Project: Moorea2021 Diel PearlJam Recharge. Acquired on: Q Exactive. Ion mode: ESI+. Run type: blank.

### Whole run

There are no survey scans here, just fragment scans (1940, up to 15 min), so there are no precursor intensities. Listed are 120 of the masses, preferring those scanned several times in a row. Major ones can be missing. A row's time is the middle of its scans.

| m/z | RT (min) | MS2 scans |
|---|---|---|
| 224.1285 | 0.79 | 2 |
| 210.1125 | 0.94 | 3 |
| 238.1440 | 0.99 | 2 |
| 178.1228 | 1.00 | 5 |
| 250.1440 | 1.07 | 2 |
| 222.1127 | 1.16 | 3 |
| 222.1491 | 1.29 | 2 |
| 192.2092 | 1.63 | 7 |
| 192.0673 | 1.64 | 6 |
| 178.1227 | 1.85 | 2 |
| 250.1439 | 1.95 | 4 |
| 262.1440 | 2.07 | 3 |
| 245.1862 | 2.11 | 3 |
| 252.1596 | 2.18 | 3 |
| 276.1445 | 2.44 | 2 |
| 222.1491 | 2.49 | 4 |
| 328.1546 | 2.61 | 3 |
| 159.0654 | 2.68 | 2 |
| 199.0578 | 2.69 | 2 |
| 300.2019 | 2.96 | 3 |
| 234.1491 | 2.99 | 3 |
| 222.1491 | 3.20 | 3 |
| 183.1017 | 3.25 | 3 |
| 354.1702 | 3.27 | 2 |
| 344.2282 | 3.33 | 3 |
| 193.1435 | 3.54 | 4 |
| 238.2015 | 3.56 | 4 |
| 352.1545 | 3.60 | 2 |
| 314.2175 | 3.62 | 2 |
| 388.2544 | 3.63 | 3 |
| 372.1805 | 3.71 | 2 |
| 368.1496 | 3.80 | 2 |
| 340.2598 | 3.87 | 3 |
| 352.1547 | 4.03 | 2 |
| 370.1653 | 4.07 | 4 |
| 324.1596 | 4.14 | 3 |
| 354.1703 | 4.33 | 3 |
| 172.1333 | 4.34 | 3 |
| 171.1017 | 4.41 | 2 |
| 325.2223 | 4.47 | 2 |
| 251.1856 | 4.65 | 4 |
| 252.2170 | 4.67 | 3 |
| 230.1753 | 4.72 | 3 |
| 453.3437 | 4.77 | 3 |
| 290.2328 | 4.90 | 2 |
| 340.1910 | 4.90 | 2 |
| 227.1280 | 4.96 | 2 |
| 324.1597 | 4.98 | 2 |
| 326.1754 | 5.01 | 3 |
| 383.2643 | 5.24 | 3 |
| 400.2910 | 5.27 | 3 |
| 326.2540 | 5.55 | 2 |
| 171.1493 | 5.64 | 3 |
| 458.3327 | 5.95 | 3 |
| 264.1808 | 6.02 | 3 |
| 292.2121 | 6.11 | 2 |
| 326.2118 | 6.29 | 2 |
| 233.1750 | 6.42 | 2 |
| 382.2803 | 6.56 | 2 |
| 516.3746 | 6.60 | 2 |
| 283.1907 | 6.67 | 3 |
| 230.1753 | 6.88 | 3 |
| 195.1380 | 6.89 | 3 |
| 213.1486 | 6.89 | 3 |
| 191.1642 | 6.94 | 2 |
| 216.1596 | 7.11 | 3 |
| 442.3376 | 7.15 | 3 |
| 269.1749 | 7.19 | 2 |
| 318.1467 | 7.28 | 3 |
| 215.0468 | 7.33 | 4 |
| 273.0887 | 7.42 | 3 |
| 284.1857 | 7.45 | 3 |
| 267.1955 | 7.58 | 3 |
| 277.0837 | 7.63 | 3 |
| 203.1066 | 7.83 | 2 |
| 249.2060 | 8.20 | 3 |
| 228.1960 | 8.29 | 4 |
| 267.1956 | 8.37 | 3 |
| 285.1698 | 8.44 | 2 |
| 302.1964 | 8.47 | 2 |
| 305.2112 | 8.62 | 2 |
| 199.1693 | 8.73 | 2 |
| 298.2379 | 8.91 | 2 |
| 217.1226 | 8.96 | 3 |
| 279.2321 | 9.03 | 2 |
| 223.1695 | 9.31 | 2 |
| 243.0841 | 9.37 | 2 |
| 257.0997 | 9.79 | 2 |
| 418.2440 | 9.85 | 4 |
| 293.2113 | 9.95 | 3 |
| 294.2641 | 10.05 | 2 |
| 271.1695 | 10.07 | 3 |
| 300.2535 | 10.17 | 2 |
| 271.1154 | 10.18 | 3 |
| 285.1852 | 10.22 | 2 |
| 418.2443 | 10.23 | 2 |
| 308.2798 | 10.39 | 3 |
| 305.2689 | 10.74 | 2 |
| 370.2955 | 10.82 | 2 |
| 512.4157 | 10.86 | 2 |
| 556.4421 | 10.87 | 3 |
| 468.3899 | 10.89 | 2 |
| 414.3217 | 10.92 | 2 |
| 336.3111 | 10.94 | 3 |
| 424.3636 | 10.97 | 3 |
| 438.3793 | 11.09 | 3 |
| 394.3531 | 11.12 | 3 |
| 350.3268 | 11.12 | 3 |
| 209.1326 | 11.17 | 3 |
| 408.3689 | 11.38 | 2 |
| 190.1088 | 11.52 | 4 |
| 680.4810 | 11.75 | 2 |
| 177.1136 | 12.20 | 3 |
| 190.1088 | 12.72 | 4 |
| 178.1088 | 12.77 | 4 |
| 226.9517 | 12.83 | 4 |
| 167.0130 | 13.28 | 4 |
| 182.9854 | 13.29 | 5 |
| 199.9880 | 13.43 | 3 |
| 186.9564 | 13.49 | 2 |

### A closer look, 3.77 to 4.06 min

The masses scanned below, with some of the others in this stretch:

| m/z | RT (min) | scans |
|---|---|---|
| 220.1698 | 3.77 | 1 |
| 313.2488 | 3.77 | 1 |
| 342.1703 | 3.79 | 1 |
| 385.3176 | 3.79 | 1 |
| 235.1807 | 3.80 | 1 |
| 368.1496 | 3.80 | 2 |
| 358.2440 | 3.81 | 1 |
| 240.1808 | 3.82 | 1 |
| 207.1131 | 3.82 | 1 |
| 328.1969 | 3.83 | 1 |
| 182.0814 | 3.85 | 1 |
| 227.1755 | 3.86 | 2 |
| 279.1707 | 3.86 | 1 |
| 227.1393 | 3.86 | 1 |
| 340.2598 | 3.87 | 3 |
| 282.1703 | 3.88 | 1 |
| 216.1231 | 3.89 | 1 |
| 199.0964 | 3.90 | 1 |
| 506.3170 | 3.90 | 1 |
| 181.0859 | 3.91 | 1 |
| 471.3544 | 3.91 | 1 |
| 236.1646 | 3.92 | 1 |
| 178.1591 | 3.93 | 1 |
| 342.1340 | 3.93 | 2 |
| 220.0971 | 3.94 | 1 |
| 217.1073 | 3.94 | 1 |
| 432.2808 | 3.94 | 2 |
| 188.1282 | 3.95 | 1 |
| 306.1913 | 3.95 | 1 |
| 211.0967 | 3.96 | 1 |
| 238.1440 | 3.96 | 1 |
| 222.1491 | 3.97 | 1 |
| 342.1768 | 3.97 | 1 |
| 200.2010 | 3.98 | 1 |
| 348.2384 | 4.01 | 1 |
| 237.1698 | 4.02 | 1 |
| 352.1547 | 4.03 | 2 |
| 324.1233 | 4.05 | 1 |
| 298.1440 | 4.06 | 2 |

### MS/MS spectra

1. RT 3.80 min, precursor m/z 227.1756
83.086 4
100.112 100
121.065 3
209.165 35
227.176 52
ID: Composition C12H23N2O2+; not identified further. (p = 1.00).
Peak assignments:
  100.112: C6H14N+ (loss of C6H9NO2)
  209.165: C12H21N2O+ (loss of H2O)
  227.176: precursor

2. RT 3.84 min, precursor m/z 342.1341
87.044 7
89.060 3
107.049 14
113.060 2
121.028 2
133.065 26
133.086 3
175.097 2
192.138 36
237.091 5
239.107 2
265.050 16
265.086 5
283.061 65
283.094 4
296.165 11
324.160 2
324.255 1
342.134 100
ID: Best ion formula, uncertain: C19H20NO5+. (p = 0.63).
Peak assignments:
  87.044: C4H7O2+
  107.049: C7H7O+
  133.065: C9H9O+
  237.091: C16H13O2+ (loss of C3H7NO3)
  265.050: C16H9O4+
  265.086: C17H13O3+ (loss of C2H7NO2)
  283.061: C16H11O5+ (loss of C3H9N)
  342.134: precursor

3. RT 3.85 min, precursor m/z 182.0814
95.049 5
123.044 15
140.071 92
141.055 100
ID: Composition C9H12NO3+; not identified further. (p = 1.00).
Peak assignments:
  95.049: C6H7O+ (loss of C3H5NO2)
  123.044: C7H7O2+ (loss of C2H5NO)
  140.071: C7H10NO2+ (loss of C2H2O)
  141.055: C7H9O3+ (loss of C2H3N)

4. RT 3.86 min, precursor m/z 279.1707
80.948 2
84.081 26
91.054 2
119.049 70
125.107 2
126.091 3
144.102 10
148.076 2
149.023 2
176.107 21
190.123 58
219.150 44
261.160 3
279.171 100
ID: Ion C15H23N2O3+, likely [M+H]+ of C15H22N2O3; structure open. (p = 0.99). Likely class: Benzene and substituted derivatives.
Peak assignments:
  84.081: C5H10N+ (loss of C10H13NO3)
  119.049: C8H7O+ (loss of C7H16N2O2)
  144.102: C7H14NO2+ (loss of C8H9NO)
  176.107: C11H14NO+ (loss of C4H9NO2)
  190.123: C12H16NO+ (loss of C3H7NO2)
  219.150: C13H19N2O+ (loss of C2H4O2)
  279.171: precursor

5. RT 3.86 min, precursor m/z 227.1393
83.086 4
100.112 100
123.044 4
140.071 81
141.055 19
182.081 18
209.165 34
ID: Composition C11H19N2O3+; not identified further. (p = 0.99).
Peak assignments:
  83.086: C6H11+ (loss of C5H8N2O3)
  100.112: C6H14N+ (loss of C5H5NO3)
  140.071: C7H10NO2+ (loss of C4H9NO)
  141.055: C7H9O3+ (loss of C4H10N2)
  182.081: C9H12NO3+ (loss of C2H7N)

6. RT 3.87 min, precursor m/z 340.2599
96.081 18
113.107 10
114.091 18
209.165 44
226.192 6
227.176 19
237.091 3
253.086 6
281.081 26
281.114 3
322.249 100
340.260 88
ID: Likely O=C1CCCCCNC(=O)CCCCCNC(=O)CCCCCN1 (C18H33N3O3, [M+H]+). (p = 0.73).
Possible structures for C18H33N3O3 [M+H]+ (probability):
  O=C1CCCCCNC(=O)CCCCCNC(=O)CCCCCN1, p=0.73
  none of these, p=0.27
Peak assignments:
  96.081: C6H10N+
  113.107: C6H13N2+
  114.091: C6H12NO+
  209.165: C12H21N2O+ (loss of C6H13NO2)
  226.192: C12H24N3O+ (loss of C6H10O2)
  227.176: C12H23N2O2+ (loss of C6H11NO)
  322.249: C18H32N3O2+ (loss of H2O)
  340.260: precursor

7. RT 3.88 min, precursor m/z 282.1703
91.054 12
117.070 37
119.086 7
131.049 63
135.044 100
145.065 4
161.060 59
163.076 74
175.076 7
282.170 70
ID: Composition C15H24NO4+; not identified further. (p = 0.96).
Peak assignments:
  91.054: C7H7+ (loss of C8H17NO4)
  117.070: C9H9+ (loss of C6H15NO4)
  119.086: C9H11+ (loss of C6H13NO4)
  131.049: C9H7O+
  135.044: C8H7O2+ (loss of C7H17NO2)
  163.076: C10H11O2+ (loss of C5H13NO2)
  282.170: precursor

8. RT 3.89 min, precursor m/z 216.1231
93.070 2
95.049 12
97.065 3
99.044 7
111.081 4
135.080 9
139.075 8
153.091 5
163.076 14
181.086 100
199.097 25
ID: Composition C10H18NO4+; not identified further. (p = 1.00).
Peak assignments:
  95.049: C6H7O+ (loss of C4H11NO3)
  99.044: C5H7O2+ (loss of C5H11NO2)
  135.080: C9H11O+
  139.075: C8H11O2+ (loss of C2H7NO2)
  153.091: C9H13O2+ (loss of CH5NO2)
  163.076: C10H11O2+ (loss of 2 H2O + NH3)
  181.086: C10H13O3+ (loss of H2O + NH3)
  199.097: C10H15O4+ (loss of NH3)

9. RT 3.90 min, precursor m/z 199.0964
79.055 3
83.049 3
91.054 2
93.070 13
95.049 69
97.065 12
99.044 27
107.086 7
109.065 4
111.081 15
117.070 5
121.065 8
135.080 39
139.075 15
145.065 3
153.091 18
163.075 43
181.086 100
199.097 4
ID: Composition C10H15O4+; not identified further. (p = 1.00).
Peak assignments:
  93.070: C7H9+ (loss of C3H6O4)
  95.049: C6H7O+ (loss of C4H8O3)
  97.065: C6H9O+ (loss of C4H6O3)
  99.044: C5H7O2+ (loss of C5H8O2)
  107.086: C8H11+ (loss of C2H4O4)
  109.065: C7H9O+ (loss of C3H6O3)
  111.081: C7H11O+ (loss of C3H4O3)
  117.070: C9H9+
  121.065: C8H9O+ (loss of C2H6O3)
  135.080: C9H11O+ (loss of CH2O2 + H2O)
  139.075: C8H11O2+ (loss of C2H4O2)
  153.091: C9H13O2+ (loss of CH2O2)
  163.075: C10H11O2+ (loss of 2 H2O)
  181.086: C10H13O3+ (loss of H2O)
  199.097: precursor

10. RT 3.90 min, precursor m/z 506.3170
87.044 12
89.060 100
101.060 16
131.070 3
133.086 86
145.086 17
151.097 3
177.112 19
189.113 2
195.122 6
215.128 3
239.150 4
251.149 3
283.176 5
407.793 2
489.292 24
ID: Ion C21H48NO12+, likely [M+NH4]+ of C21H44O12; structure open. (p = 0.99).
Possible structures for C21H44O12 [M+NH4]+ (probability):
  OCCOCCOCCOCCOCCOCC(O)COCCOCCOCCOCCO (in silico), p=0.06
  OCCOCCOCCOCCOCCOCCOCC(O)COCCOCCOCCO (in silico), p=0.06
  none of these, p=0.88
Peak assignments:
  87.044: C4H7O2+
  89.060: C4H9O2+
  101.060: C5H9O2+
  133.086: C6H13O3+
  145.086: C7H13O3+
  177.112: C8H17O4+
  195.122: C8H19O5+
  489.292: C21H45O12+ (loss of NH3)

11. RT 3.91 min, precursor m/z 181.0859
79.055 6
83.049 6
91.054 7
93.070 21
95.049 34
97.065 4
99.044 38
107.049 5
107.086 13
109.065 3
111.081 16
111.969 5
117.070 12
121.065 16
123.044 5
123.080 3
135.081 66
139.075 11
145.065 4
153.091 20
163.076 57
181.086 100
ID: Level 3: related to the [M+H-H2O]+ ion of 3,4-dihydroxyphenylglycol, OCC(O)c1ccc(O)c(O)c1, with +C2H4 (+28.0313 Da). Ion formula C10H13O3+. Treat the relationship as a lead only.
Peak assignments:
  79.055: C6H7+ (loss of C4H6O3)
  83.049: C5H7O+ (loss of C5H6O2)
  93.070: C7H9+ (loss of C3H4O3)
  95.049: C6H7O+ (loss of C4H6O2)
  97.065: C6H9O+ (loss of C4H4O2)
  107.049: C7H7O+ (loss of C3H6O2)
  107.086: C8H11+ (loss of C2H2O3)
  111.081: C7H11O+ (loss of C3H2O2)
  121.065: C8H9O+ (loss of C2H4O2)
  123.044: C7H7O2+ (loss of C3H6O)
  123.080: C8H11O+ (loss of C2H2O2)
  135.081: C9H11O+ (loss of CH2O2)
  139.075: C8H11O2+ (loss of C2H2O)
  153.091: C9H13O2+ (loss of CO)
  163.076: C10H11O2+ (loss of H2O)
  181.086: precursor

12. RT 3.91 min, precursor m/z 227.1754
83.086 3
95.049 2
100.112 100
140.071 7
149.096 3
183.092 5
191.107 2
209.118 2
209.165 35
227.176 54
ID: Composition C12H23N2O2+; not identified further. (p = 1.00).
Peak assignments:
  100.112: C6H14N+ (loss of C6H9NO2)
  140.071: C7H10NO2+ (loss of C5H13N)
  209.165: C12H21N2O+ (loss of H2O)
  227.176: precursor

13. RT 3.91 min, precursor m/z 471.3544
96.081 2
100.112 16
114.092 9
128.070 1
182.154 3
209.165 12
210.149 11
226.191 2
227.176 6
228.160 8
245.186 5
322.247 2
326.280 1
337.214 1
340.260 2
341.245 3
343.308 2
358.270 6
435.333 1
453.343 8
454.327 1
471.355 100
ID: Ion C24H47N4O5+, likely [M+H]+ of C24H46N4O5; structure open. (p = 0.97).
Peak assignments:
  96.081: C6H10N+
  100.112: C6H14N+
  114.092: C6H12NO+
  128.070: C6H10NO2+
  182.154: C11H20NO+
  209.165: C12H21N2O+
  210.149: C12H20NO2+
  226.191: C12H24N3O+
  227.176: C12H23N2O2+
  228.160: C12H22NO3+
  245.186: C12H25N2O3+
  326.280: C18H36N3O2+ (loss of C6H11NO3)
  340.260: C18H34N3O3+ (loss of C6H13NO2)
  341.245: C18H33N2O4+ (loss of C6H14N2O)
  343.308: C18H39N4O2+ (loss of C6H8O3)
  358.270: C18H36N3O4+ (loss of C6H11NO)
  435.333: C24H43N4O3+ (loss of 2 H2O)
  453.343: C24H45N4O4+ (loss of H2O)
  454.327: C24H44N3O5+ (loss of NH3)
  471.355: precursor

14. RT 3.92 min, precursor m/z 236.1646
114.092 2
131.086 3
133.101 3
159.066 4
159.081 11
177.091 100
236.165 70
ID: Composition C14H22NO2+; not identified further. (p = 0.96).
Peak assignments:
  159.081: C11H11O+
  177.091: C11H13O2+ (loss of C3H9N)
  236.165: precursor

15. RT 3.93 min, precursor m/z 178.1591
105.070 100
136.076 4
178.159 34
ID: Composition C12H20N+; not identified further. (p = 0.98).
Peak assignments:
  105.070: C8H9+ (loss of C4H11N)
  178.159: precursor

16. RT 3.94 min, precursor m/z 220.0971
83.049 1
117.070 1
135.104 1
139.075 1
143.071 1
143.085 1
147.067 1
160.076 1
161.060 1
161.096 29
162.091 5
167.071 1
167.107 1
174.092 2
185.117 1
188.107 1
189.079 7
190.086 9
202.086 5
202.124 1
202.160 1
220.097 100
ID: Composition C12H14NO3+; not identified further. (p = 0.98).
Peak assignments:
  160.076: C10H10NO+ (loss of C2H4O2)
  161.096: C11H13O+ (loss of CHNO2)
  162.091: C10H12NO+ (loss of C2H2O2)
  174.092: C11H12NO+ (loss of CH2O2)
  189.079: C11H11NO2+•
  190.086: C11H12NO2+ (loss of CH2O)
  202.086: C12H12NO2+ (loss of H2O)
  220.097: precursor

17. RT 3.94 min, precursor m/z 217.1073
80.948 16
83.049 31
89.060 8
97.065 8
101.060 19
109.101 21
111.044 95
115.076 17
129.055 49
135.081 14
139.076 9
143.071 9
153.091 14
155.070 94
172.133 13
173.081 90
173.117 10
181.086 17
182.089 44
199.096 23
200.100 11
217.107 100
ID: Composition C10H17O5+; not identified further. (p = 0.95).
Peak assignments:
  83.049: C5H7O+ (loss of C5H10O4)
  89.060: C4H9O2+ (loss of C6H8O3)
  97.065: C6H9O+ (loss of C4H8O4)
  101.060: C5H9O2+ (loss of C5H8O3)
  109.101: C8H13+ (loss of C2H4O5)
  111.044: C6H7O2+ (loss of C4H10O3)
  115.076: C6H11O2+ (loss of C4H6O3)
  129.055: C6H9O3+ (loss of C4H8O2)
  135.081: C9H11O+
  139.076: C8H11O2+ (loss of C2H6O3)
  143.071: C7H11O3+ (loss of C3H6O2)
  153.091: C9H13O2+ (loss of CH2O2 + H2O)
  155.070: C8H11O3+ (loss of C2H6O2)
  173.081: C8H13O4+ (loss of C2H4O)
  173.117: C9H17O3+ (loss of CO2)
  181.086: C10H13O3+ (loss of 2 H2O)
  199.096: C10H15O4+ (loss of H2O)
  217.107: precursor

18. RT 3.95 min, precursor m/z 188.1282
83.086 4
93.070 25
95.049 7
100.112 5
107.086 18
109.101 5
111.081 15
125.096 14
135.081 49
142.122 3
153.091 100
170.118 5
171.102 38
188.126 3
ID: Composition C9H18NO3+; not identified further. (p = 1.00).
Peak assignments:
  83.086: C6H11+ (loss of C3H7NO3)
  93.070: C7H9+
  95.049: C6H7O+
  107.086: C8H11+
  109.101: C8H13+ (loss of CH5NO3)
  111.081: C7H11O+ (loss of C2H7NO2)
  125.096: C8H13O+ (loss of CH5NO2)
  135.081: C9H11O+ (loss of 2 H2O + NH3)
  153.091: C9H13O2+ (loss of H2O + NH3)
  170.118: C9H16NO2+ (loss of H2O)
  171.102: C9H15O3+ (loss of NH3)
  188.126: precursor

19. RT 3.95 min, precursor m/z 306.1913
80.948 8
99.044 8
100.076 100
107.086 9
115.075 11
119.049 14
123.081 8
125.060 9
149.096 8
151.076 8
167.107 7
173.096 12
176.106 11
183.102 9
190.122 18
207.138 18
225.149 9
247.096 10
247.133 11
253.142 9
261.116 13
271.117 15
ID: Ion C14H28NO6+, likely [M+H]+ of C14H27NO6; structure open. (p = 0.83).
Peak assignments:
  99.044: C5H7O2+
  100.076: C5H10NO+
  107.086: C8H11+
  115.075: C6H11O2+ (loss of C8H17NO4)
  119.049: C8H7O+
  123.081: C8H11O+
  125.060: C7H9O2+
  149.096: C10H13O+
  151.076: C9H11O2+
  167.107: C10H15O2+
  173.096: C12H13O+
  176.106: C11H14NO+
  190.122: C12H16NO+
  207.138: C13H19O2+
  225.149: C13H21O3+

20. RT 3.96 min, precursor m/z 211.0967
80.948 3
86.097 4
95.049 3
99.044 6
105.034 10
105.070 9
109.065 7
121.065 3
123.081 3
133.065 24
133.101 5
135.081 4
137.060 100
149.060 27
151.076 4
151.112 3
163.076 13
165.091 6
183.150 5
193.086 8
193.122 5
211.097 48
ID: Composition C11H15O4+; not identified further. (p = 0.99).
Peak assignments:
  99.044: C5H7O2+ (loss of C6H8O2)
  105.034: C7H5O+ (loss of C4H10O3)
  105.070: C8H9+ (loss of C3H6O4)
  109.065: C7H9O+ (loss of C4H6O3)
  133.065: C9H9O+ (loss of C2H6O3)
  133.101: C10H13+ (loss of CH2O4)
  135.081: C9H11O+ (loss of C2H4O3)
  137.060: C8H9O2+ (loss of C3H6O2)
  149.060: C9H9O2+ (loss of C2H6O2)
  151.076: C9H11O2+ (loss of C2H4O2)
  163.076: C10H11O2+ (loss of CH4O2)
  165.091: C10H13O2+ (loss of CH2O2)
  193.086: C11H13O3+ (loss of H2O)
  211.097: precursor

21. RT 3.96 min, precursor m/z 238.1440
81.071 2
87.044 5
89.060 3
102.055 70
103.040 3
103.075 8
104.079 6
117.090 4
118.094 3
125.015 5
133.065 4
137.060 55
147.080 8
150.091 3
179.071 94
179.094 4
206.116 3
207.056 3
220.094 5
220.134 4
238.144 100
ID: Composition C13H20NO3+; not identified further. (p = 0.96).
Possible structures for C13H19NO3 [M+H]+ (probability):
  3-(4-methoxyphenyl)-2-(propylamino)propanoic acid, CCCNC(Cc1ccc(OC)cc1)C(=O)O, p=0.31
  3-(4-methoxyphenyl)-2-(propan-2-ylamino)propanoic acid, COc1ccc(CC(NC(C)C)C(=O)O)cc1, p=0.06
  none of these, p=0.63
Peak assignments:
  87.044: C4H7O2+ (loss of C9H13NO)
  102.055: C4H8NO2+ (loss of C9H12O)
  103.075: C5H11O2+ (loss of C8H9NO)
  117.090: C6H13O2+ (loss of C7H7NO)
  137.060: C8H9O2+ (loss of C5H11NO)
  147.080: C10H11O+ (loss of C3H9NO2)
  179.071: C10H11O3+ (loss of C3H9N)
  238.144: precursor

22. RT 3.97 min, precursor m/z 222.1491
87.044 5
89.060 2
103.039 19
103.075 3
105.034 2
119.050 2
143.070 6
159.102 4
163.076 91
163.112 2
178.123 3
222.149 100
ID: Composition C13H20NO2+; not identified further. (p = 0.99).
Peak assignments:
  87.044: C4H7O2+ (loss of C9H13N)
  163.076: C10H11O2+ (loss of C3H9N)
  222.149: precursor

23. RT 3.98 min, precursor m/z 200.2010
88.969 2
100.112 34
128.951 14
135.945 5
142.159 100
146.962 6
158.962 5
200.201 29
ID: Ion C12H26NO+, likely [M+H]+ of C12H25NO; structure open. (p = 0.94).
Possible structures for C12H25NO [M+H]+ (probability):
  4-(dibutylamino)butan-2-one, CCCCN(CCCC)CCC(C)=O, p=0.11
  none of these, p=0.89
Peak assignments:
  100.112: C6H14N+ (loss of C6H12O)
  142.159: C9H20N+ (loss of C3H6O)
  200.201: precursor

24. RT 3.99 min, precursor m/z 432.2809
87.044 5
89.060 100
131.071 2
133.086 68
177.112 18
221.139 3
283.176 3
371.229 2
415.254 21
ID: Likely Nonaethylene glycol, OCCOCCOCCOCCOCCOCCOCCOCCOCCO (C18H38O10, [M+NH4]+). (p = 0.88).
Possible structures for C18H38O10 [M+NH4]+ (probability):
  Nonaethylene glycol, OCCOCCOCCOCCOCCOCCOCCOCCOCCO, p=0.88
  none of these, p=0.12
Peak assignments:
  87.044: C4H7O2+
  89.060: C4H9O2+ from *CCOCCO
  133.086: C6H13O3+ from *CCOCCOCCO
  177.112: C8H17O4+ from *CCOCCOCCOCCO
  415.254: C18H39O10+ (loss of NH3)

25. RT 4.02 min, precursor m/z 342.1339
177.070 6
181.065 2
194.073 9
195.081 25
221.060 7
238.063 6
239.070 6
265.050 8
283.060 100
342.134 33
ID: Composition C19H20NO5+; not identified further. (p = 0.93).
Peak assignments:
  177.070: C14H9+ (loss of C5H11NO5)
  195.081: C14H11O+ (loss of C5H9NO4)
  221.060: C15H9O2+ (loss of C4H11NO3)
  239.070: C15H11O3+ (loss of C4H9NO2)
  265.050: C16H9O4+
  283.060: C16H11O5+ (loss of C3H9N)
  342.134: precursor

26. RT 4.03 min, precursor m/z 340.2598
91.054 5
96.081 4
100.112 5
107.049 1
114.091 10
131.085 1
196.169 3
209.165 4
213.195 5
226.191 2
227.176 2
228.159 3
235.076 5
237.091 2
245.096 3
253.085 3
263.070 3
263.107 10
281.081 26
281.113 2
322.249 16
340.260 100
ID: Ion C18H34N3O3+, likely [M+H]+ of C18H33N3O3; structure open. A better scan would help confirm this. (p = 0.86).
Possible structures for C18H33N3O3 [M+H]+ (probability):
  O=C1CCCCCNC(=O)CCCCC(=O)NCCCCCCN1 (in silico), p=0.16
  O=C1CCCCCNC(=O)CCCCCNC(=O)CCCCCN1, p=0.11
  none of these, p=0.73
Peak assignments:
  91.054: C7H7+
  96.081: C6H10N+
  100.112: C6H14N+
  107.049: C7H7O+
  114.091: C6H12NO+
  131.085: C10H11+
  196.169: C12H22NO+ (loss of C6H12N2O2)
  209.165: C12H21N2O+ (loss of C6H13NO2)
  213.195: C12H25N2O+ (loss of C6H9NO2)
  226.191: C12H24N3O+ (loss of C6H10O2)
  227.176: C12H23N2O2+ (loss of C6H11NO)
  228.159: C12H22NO3+ (loss of C6H12N2)
  322.249: C18H32N3O2+ (loss of H2O)
  340.260: precursor

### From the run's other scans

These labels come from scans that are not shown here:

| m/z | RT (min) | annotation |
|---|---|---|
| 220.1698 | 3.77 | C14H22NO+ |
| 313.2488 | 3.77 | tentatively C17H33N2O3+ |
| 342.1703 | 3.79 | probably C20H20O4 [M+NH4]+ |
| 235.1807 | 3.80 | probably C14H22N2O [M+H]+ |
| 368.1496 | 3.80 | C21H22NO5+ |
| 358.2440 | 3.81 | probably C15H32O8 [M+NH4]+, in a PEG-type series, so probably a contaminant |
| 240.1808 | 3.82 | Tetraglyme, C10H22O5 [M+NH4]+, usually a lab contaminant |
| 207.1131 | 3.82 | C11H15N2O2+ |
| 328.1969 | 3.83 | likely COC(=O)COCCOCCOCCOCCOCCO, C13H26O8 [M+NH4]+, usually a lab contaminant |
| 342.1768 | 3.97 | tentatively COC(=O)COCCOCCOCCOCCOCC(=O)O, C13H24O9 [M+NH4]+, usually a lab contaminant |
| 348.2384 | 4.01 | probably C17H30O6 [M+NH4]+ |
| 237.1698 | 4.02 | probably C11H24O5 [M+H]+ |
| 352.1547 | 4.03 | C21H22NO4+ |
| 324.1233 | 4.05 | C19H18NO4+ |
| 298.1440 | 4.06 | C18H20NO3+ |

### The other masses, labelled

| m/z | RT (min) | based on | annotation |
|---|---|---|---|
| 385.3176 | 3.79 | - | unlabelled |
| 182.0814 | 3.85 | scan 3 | C9H12NO3+ |
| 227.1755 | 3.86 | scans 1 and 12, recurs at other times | C12H23N2O2+ (perhaps background, or a peak's tail) |
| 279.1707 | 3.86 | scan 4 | probably C15H22N2O3 [M+H]+ |
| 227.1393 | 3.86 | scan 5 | C11H19N2O3+ |
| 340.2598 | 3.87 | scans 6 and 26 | likely O=C1CCCCCNC(=O)CCCCCNC(=O)CCCCCN1, C18H33N3O3 [M+H]+, usually a lab contaminant |
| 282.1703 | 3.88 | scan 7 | C15H24NO4+ |
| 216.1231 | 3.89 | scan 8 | C10H18NO4+ |
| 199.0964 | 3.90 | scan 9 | C10H15O4+ |
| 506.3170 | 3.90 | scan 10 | probably C21H44O12 [M+NH4]+, in a PEG-type series, so probably a contaminant |
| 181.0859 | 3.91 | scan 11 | C10H13O3+ |
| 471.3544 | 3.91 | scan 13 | probably C24H46N4O5 [M+H]+ |
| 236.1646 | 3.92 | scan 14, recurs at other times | C14H22NO2+ (perhaps background, or a peak's tail) |
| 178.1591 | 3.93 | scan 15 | C12H20N+ |
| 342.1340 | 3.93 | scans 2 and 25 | tentatively C19H20NO5+ |
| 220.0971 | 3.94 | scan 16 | C12H14NO3+ |
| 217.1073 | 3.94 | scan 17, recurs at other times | C10H17O5+ (perhaps background, or a peak's tail) |
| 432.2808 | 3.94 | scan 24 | likely Nonaethylene glycol, C18H38O10 [M+NH4]+, usually a lab contaminant |
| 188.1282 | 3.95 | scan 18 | C9H18NO3+ |
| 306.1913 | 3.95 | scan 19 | probably C14H27NO6 [M+H]+ |
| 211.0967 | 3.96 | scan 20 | C11H15O4+ |
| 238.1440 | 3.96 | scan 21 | C13H20NO3+ |
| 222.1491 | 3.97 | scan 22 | C13H20NO2+ |
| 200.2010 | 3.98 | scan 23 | probably C12H25NO [M+H]+ |